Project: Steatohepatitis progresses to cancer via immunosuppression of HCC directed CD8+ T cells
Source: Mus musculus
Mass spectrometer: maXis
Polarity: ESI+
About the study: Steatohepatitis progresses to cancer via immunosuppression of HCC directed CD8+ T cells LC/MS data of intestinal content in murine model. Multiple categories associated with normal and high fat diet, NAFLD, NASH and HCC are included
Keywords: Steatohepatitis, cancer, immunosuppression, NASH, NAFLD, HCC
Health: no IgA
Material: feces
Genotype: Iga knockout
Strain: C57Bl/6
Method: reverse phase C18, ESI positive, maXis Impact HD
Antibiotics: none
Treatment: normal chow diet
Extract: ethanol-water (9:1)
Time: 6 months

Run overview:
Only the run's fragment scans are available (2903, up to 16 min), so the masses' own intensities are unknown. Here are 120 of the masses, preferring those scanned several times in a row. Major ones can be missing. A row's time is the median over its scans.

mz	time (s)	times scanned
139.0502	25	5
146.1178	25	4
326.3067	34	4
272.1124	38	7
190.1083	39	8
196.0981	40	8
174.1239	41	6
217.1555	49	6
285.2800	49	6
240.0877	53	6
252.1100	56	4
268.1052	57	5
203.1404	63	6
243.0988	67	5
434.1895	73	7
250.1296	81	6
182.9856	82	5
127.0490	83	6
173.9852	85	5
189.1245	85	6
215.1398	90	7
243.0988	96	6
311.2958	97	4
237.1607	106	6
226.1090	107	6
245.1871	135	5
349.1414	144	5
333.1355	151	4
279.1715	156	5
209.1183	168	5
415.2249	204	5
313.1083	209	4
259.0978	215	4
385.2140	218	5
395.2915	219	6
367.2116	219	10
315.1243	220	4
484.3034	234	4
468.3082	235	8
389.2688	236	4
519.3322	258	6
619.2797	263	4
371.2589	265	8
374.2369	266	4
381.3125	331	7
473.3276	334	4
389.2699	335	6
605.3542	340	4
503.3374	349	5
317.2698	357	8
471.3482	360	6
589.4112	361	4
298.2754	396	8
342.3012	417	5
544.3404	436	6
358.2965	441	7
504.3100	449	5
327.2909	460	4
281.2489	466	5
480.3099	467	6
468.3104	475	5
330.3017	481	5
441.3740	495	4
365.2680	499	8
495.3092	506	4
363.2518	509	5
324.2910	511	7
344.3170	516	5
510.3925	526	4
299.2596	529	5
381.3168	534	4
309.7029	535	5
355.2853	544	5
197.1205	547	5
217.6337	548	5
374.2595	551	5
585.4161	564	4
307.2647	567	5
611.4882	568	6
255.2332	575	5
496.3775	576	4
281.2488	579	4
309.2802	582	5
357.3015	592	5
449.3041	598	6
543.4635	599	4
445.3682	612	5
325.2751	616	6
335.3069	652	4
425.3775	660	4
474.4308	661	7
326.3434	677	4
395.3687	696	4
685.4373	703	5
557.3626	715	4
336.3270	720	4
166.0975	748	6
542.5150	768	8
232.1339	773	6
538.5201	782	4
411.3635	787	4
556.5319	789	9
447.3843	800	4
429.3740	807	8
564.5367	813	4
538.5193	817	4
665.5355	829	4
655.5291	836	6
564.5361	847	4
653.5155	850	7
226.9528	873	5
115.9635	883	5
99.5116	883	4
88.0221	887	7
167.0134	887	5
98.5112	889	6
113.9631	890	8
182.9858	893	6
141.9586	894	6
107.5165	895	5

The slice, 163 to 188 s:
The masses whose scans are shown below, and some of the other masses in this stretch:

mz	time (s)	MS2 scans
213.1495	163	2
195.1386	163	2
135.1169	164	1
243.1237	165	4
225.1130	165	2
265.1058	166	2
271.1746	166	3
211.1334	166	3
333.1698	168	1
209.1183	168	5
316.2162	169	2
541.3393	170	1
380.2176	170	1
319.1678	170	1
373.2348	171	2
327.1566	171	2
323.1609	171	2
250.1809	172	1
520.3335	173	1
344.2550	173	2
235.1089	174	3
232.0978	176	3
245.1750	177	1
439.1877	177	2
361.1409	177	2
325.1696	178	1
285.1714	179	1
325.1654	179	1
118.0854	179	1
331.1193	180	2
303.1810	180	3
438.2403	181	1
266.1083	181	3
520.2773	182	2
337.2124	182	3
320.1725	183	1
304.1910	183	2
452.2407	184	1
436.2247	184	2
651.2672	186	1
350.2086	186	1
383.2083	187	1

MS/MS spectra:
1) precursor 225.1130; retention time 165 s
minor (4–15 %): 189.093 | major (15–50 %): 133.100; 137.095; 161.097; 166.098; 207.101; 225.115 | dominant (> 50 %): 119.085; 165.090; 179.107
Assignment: C12H17O4+; most likely C12H16O4 as [M+H]+. No structure assigned. Estimated probability 0.82.
Annotated peaks:
- 207.101 C12H15O3+ loss of H2O
- 179.107 C11H15O2+ loss of CH2O2
- 166.098 C10H14O2+•
- 165.090 C10H13O2+ loss of C2H4O2
- 161.097 C11H13O+ loss of CH2O2 + H2O
- 137.095 C9H13O+ loss of C3H4O3
- 133.100 C10H13+ loss of C2H4O4
- 119.085 C9H11+ loss of C3H6O4

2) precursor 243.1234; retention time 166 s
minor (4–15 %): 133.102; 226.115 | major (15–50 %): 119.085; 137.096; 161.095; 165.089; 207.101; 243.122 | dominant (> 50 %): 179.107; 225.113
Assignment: Ion formula C12H19O5+; adduct and structure open. This ion alone may not settle the call.

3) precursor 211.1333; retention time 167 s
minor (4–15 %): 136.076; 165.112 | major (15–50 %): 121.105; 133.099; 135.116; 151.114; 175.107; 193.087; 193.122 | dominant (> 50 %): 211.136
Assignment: Losses from the precursor: H2O to 193.122. By mass alone: 136.076 C8H10NO+. Commonly read as 136.076 (tyrosine immonium), though other structures fit.

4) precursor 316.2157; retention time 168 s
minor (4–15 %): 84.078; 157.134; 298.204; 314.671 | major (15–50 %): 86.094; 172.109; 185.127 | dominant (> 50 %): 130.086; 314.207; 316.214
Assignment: Losses from the precursor: H2O to 298.204.

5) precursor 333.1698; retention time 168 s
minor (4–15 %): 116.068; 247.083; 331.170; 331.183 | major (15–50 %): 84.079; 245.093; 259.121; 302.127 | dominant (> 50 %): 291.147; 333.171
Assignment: Losses from the precursor: CH5N to 302.127.

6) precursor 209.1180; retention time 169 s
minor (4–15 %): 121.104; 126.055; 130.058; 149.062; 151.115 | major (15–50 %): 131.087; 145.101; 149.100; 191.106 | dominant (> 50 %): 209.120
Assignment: Losses from the precursor: H2O to 191.106, CH2O2 + H2O to 145.101. By mass alone: 145.101 C11H13+.

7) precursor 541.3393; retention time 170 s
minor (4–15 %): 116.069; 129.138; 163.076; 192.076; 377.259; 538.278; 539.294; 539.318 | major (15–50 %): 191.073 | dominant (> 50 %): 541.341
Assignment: By mass alone: 129.138 C7H17N2+.

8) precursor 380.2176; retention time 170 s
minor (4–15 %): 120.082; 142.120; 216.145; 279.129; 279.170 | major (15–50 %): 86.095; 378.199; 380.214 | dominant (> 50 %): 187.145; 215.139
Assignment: Ion formula C19H30N3O5+; adduct and structure open. This scan alone may not settle the call.

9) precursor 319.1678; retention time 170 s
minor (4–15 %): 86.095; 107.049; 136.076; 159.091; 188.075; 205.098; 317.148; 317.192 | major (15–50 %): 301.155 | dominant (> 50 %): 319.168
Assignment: Losses from the precursor: H2O to 301.155. By mass alone: 159.091 C10H11N2+. Commonly read as 159.091 (tryptophan immonium), though other structures fit.

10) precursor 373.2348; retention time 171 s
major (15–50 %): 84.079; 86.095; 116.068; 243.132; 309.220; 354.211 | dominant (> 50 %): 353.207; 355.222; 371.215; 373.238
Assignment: Losses from the precursor: H2O to 355.222.

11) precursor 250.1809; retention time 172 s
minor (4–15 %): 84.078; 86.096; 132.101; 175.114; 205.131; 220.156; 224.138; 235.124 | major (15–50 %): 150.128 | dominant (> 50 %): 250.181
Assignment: C15H24NO2+; most likely C15H23NO2 as [M+H]+. No structure assigned.

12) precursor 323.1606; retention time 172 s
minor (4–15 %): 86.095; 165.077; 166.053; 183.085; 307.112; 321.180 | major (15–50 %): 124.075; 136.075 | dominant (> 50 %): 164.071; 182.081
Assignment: Ion formula probably C16H23N2O5+. Estimated probability 0.51.
Annotated peaks:
- 182.081 C9H12NO3+ loss of C7H11NO2
- 164.071 C9H10NO2+ loss of C7H13NO3
- 136.075 C8H10NO+ loss of C8H13NO4
- 124.075 C7H10NO+ loss of C9H13NO4

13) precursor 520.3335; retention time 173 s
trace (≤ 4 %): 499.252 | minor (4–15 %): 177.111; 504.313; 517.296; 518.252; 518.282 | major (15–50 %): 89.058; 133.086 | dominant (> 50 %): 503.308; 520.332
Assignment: Likely undecaethylene glycol, OCCOCCOCCOCCOCCOCCOCCOCCOCCOCCOCCO (C22H46O12, [M+NH4]+). This scan alone may not settle the call. Estimated probability 0.75.
Candidates for C22H46O12 [M+NH4]+, with the chance of each:
- undecaethylene glycol, OCCOCCOCCOCCOCCOCCOCCOCCOCCOCCOCCO, p=75%
- other, p=25%
Annotated peaks:
- 520.332 precursor
- 503.308 C22H47O12+ loss of NH3
- 177.111 C8H17O4+ from *CCOCCOCCOCCO
- 133.086 C6H13O3+ from *CCOCCOCCO

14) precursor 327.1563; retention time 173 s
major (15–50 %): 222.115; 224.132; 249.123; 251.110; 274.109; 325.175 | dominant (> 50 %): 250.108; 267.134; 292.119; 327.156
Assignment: Ion formula C15H23N2O6+; adduct and structure open. This scan alone may not settle the call.

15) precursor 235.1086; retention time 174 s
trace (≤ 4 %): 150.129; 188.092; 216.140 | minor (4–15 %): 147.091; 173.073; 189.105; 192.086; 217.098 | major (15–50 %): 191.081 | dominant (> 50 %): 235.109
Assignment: C12H15N2O3+; most likely C12H14N2O3 as [M+H]+. No structure assigned. Estimated probability 0.85.
Annotated peaks:
- 235.109 precursor
- 191.081 C10H11N2O2+ loss of C2H4O
- 147.091 C9H11N2+ loss of C3H4O3

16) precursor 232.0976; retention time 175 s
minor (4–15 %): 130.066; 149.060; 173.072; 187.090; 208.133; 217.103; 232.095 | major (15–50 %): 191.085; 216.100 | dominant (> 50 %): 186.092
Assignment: Ion formula C13H14NO3+; adduct and structure open. Estimated probability 0.95.
Annotated peaks:
- 232.095 precursor
- 186.092 C12H12NO+ loss of CH2O2
- 149.060 C9H9O2+ loss of C4H5NO
- 130.066 C9H8N+ loss of C4H6O3

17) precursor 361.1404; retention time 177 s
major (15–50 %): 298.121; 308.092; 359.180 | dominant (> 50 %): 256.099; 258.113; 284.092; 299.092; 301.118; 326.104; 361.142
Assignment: Losses from the precursor: C2H4O2 to 301.118.

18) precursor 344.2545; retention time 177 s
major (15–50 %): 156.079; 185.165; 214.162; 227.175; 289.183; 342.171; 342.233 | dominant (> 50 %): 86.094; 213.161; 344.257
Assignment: Unknown.

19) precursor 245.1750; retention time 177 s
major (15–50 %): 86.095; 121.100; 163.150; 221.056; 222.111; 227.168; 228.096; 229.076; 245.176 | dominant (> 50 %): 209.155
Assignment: Not annotated.

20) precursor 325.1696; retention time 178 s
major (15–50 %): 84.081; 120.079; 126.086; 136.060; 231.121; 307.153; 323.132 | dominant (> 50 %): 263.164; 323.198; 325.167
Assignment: By mass alone: 84.081 C5H10N+. Commonly read as 84.081 (lysine or pipecolate immonium), though other structures fit.

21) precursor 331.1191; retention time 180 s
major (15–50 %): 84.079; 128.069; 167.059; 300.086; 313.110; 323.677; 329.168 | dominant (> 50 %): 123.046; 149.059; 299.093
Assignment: Unknown.

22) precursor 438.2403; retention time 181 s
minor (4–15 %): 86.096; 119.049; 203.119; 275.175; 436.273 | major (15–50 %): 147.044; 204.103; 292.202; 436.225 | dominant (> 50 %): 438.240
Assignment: Likely Dicoumaroyl Spermidine, O=C(C=Cc1ccc(O)cc1)NCCCCNCCCNC(=O)C=Cc1ccc(O)cc1 (C25H31N3O4, [M+H]+). Estimated probability 0.73.
Candidates for C25H31N3O4 [M+H]+, with the chance of each:
- Dicoumaroyl Spermidine, O=C(C=Cc1ccc(O)cc1)NCCCCNCCCNC(=O)C=Cc1ccc(O)cc1, p=73%
- O=C1CC(c2ccc(O)cc2)NCCCN(C(=O)C=Cc2ccc(O)cc2)CCCCN1, p=7%
- other, p=20%
Annotated peaks:
- 438.240 precursor
- 292.202 C16H26N3O2+ loss of C9H6O2
- 275.175 C16H23N2O2+ loss of C9H9NO2
- 147.044 C9H7O2+ coumaroyl acylium
- 119.049 C8H7O+ from *C=Cc1ccc(O)cc1
- 86.096 C5H12N+

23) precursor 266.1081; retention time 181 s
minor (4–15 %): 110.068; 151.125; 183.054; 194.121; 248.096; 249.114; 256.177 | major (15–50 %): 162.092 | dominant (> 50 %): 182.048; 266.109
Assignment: Losses from the precursor: H2O to 248.096.

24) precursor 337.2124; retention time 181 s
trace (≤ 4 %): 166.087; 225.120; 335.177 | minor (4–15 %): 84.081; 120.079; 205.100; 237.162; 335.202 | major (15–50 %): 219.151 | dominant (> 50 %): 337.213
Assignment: By mass alone: 166.087 C9H12NO2+, 84.081 C5H10N+. Commonly read as 84.081 (lysine or pipecolate immonium), though other structures fit.

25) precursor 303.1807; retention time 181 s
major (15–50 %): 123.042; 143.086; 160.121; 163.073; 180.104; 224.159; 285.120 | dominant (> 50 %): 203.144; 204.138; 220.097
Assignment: Ion formula probably C15H27O6+. This scan alone may not settle the call. Much of the strong signal is not assigned to this ion.

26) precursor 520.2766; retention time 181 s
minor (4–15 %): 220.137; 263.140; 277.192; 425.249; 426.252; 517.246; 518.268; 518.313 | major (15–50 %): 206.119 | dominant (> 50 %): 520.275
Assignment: Not annotated.

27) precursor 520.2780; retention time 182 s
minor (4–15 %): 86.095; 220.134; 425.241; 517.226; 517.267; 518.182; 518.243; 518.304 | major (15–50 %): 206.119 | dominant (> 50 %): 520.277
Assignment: Unknown.

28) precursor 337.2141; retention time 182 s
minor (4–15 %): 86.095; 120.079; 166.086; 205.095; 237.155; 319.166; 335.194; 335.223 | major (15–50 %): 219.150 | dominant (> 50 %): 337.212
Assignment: By mass alone: 166.086 C9H12NO2+.

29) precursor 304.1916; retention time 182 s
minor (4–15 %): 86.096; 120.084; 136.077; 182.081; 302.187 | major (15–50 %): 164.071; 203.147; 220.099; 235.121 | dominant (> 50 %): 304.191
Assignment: By mass alone: 86.096 C5H12N+.

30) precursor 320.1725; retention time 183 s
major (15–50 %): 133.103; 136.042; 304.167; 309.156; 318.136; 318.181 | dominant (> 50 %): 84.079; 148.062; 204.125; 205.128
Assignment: Not annotated.

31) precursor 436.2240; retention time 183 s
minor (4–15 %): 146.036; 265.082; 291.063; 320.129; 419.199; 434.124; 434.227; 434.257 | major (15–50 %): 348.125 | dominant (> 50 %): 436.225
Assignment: Ion formula probably C25H30N3O4+.

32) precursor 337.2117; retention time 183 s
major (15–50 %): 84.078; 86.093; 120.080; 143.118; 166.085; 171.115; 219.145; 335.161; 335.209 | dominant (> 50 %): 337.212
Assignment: By mass alone: 143.118 C7H15N2O+, 120.080 C8H10N+. Commonly read as 120.080 (phenylalanine immonium), though other structures fit.

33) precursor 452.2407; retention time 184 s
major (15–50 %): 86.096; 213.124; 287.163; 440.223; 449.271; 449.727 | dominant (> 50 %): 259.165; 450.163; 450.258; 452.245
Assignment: By mass alone: 86.096 C5H12N+. Commonly read as 86.096 (leucine or isoleucine immonium), though other structures fit.

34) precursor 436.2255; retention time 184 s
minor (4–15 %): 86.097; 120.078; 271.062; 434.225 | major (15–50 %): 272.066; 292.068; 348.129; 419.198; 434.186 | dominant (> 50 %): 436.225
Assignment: Ion formula probably C25H30N3O4+. This scan alone may not settle the call.

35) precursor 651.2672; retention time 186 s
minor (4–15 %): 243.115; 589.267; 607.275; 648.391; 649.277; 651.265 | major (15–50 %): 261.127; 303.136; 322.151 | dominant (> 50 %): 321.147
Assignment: Ion formula probably C33H39N4O10+. Estimated probability 0.64.
Annotated peaks:
- 651.265 precursor
- 607.275 C32H39N4O8+ loss of CO2
- 589.267 C32H37N4O7+ loss of CH2O3
- 321.147 C21H21O3+
- 303.136 C19H17N3O+•
- 261.127 C19H17O+

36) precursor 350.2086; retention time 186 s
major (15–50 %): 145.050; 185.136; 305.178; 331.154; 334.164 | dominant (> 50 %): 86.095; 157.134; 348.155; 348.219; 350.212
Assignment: By mass alone: 157.134 C8H17N2O+.

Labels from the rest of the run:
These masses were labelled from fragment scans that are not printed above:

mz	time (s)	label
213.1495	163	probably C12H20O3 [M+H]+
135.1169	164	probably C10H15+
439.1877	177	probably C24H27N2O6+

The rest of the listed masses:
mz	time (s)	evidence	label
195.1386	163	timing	probably [M+H-H2O]+ of the molecule that gives 213.1495 (C12H20O3)
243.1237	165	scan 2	probably C12H19O5+
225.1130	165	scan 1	probably C12H16O4 [M+H]+
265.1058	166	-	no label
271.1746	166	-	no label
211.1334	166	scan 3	no label
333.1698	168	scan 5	no label
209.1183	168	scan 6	no label
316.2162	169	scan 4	no label
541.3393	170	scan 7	no label
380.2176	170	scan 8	probably C19H30N3O5+
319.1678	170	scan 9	no label
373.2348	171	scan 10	no label
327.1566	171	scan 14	probably C15H23N2O6+
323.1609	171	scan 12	tentatively C16H23N2O5+
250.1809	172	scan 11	probably C15H23NO2 [M+H]+
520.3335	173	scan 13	likely undecaethylene glycol, C22H46O12 [M+NH4]+, usually a lab contaminant
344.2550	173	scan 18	no label
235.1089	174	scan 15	probably C12H14N2O3 [M+H]+
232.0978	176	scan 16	C13H14NO3+
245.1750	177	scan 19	no label
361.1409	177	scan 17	no label
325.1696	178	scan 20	no label
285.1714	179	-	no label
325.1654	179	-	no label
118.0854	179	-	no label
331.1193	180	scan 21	no label
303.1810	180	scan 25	tentatively C15H27O6+ (the spectrum may be mixed)
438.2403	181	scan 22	likely Dicoumaroyl Spermidine, C25H31N3O4 [M+H]+
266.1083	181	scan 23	no label
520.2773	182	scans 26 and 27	no label
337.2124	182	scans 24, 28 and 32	no label
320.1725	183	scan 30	no label
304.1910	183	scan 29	no label
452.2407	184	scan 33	no label
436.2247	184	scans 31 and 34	tentatively C25H30N3O4+
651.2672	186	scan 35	tentatively C33H39N4O10+
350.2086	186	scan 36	no label
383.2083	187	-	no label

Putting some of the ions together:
- At 163 s, 2 masses probably come from one molecule, C12H20O3: 213.1495 [M+H]+ and 195.1386 [M+H-H2O]+.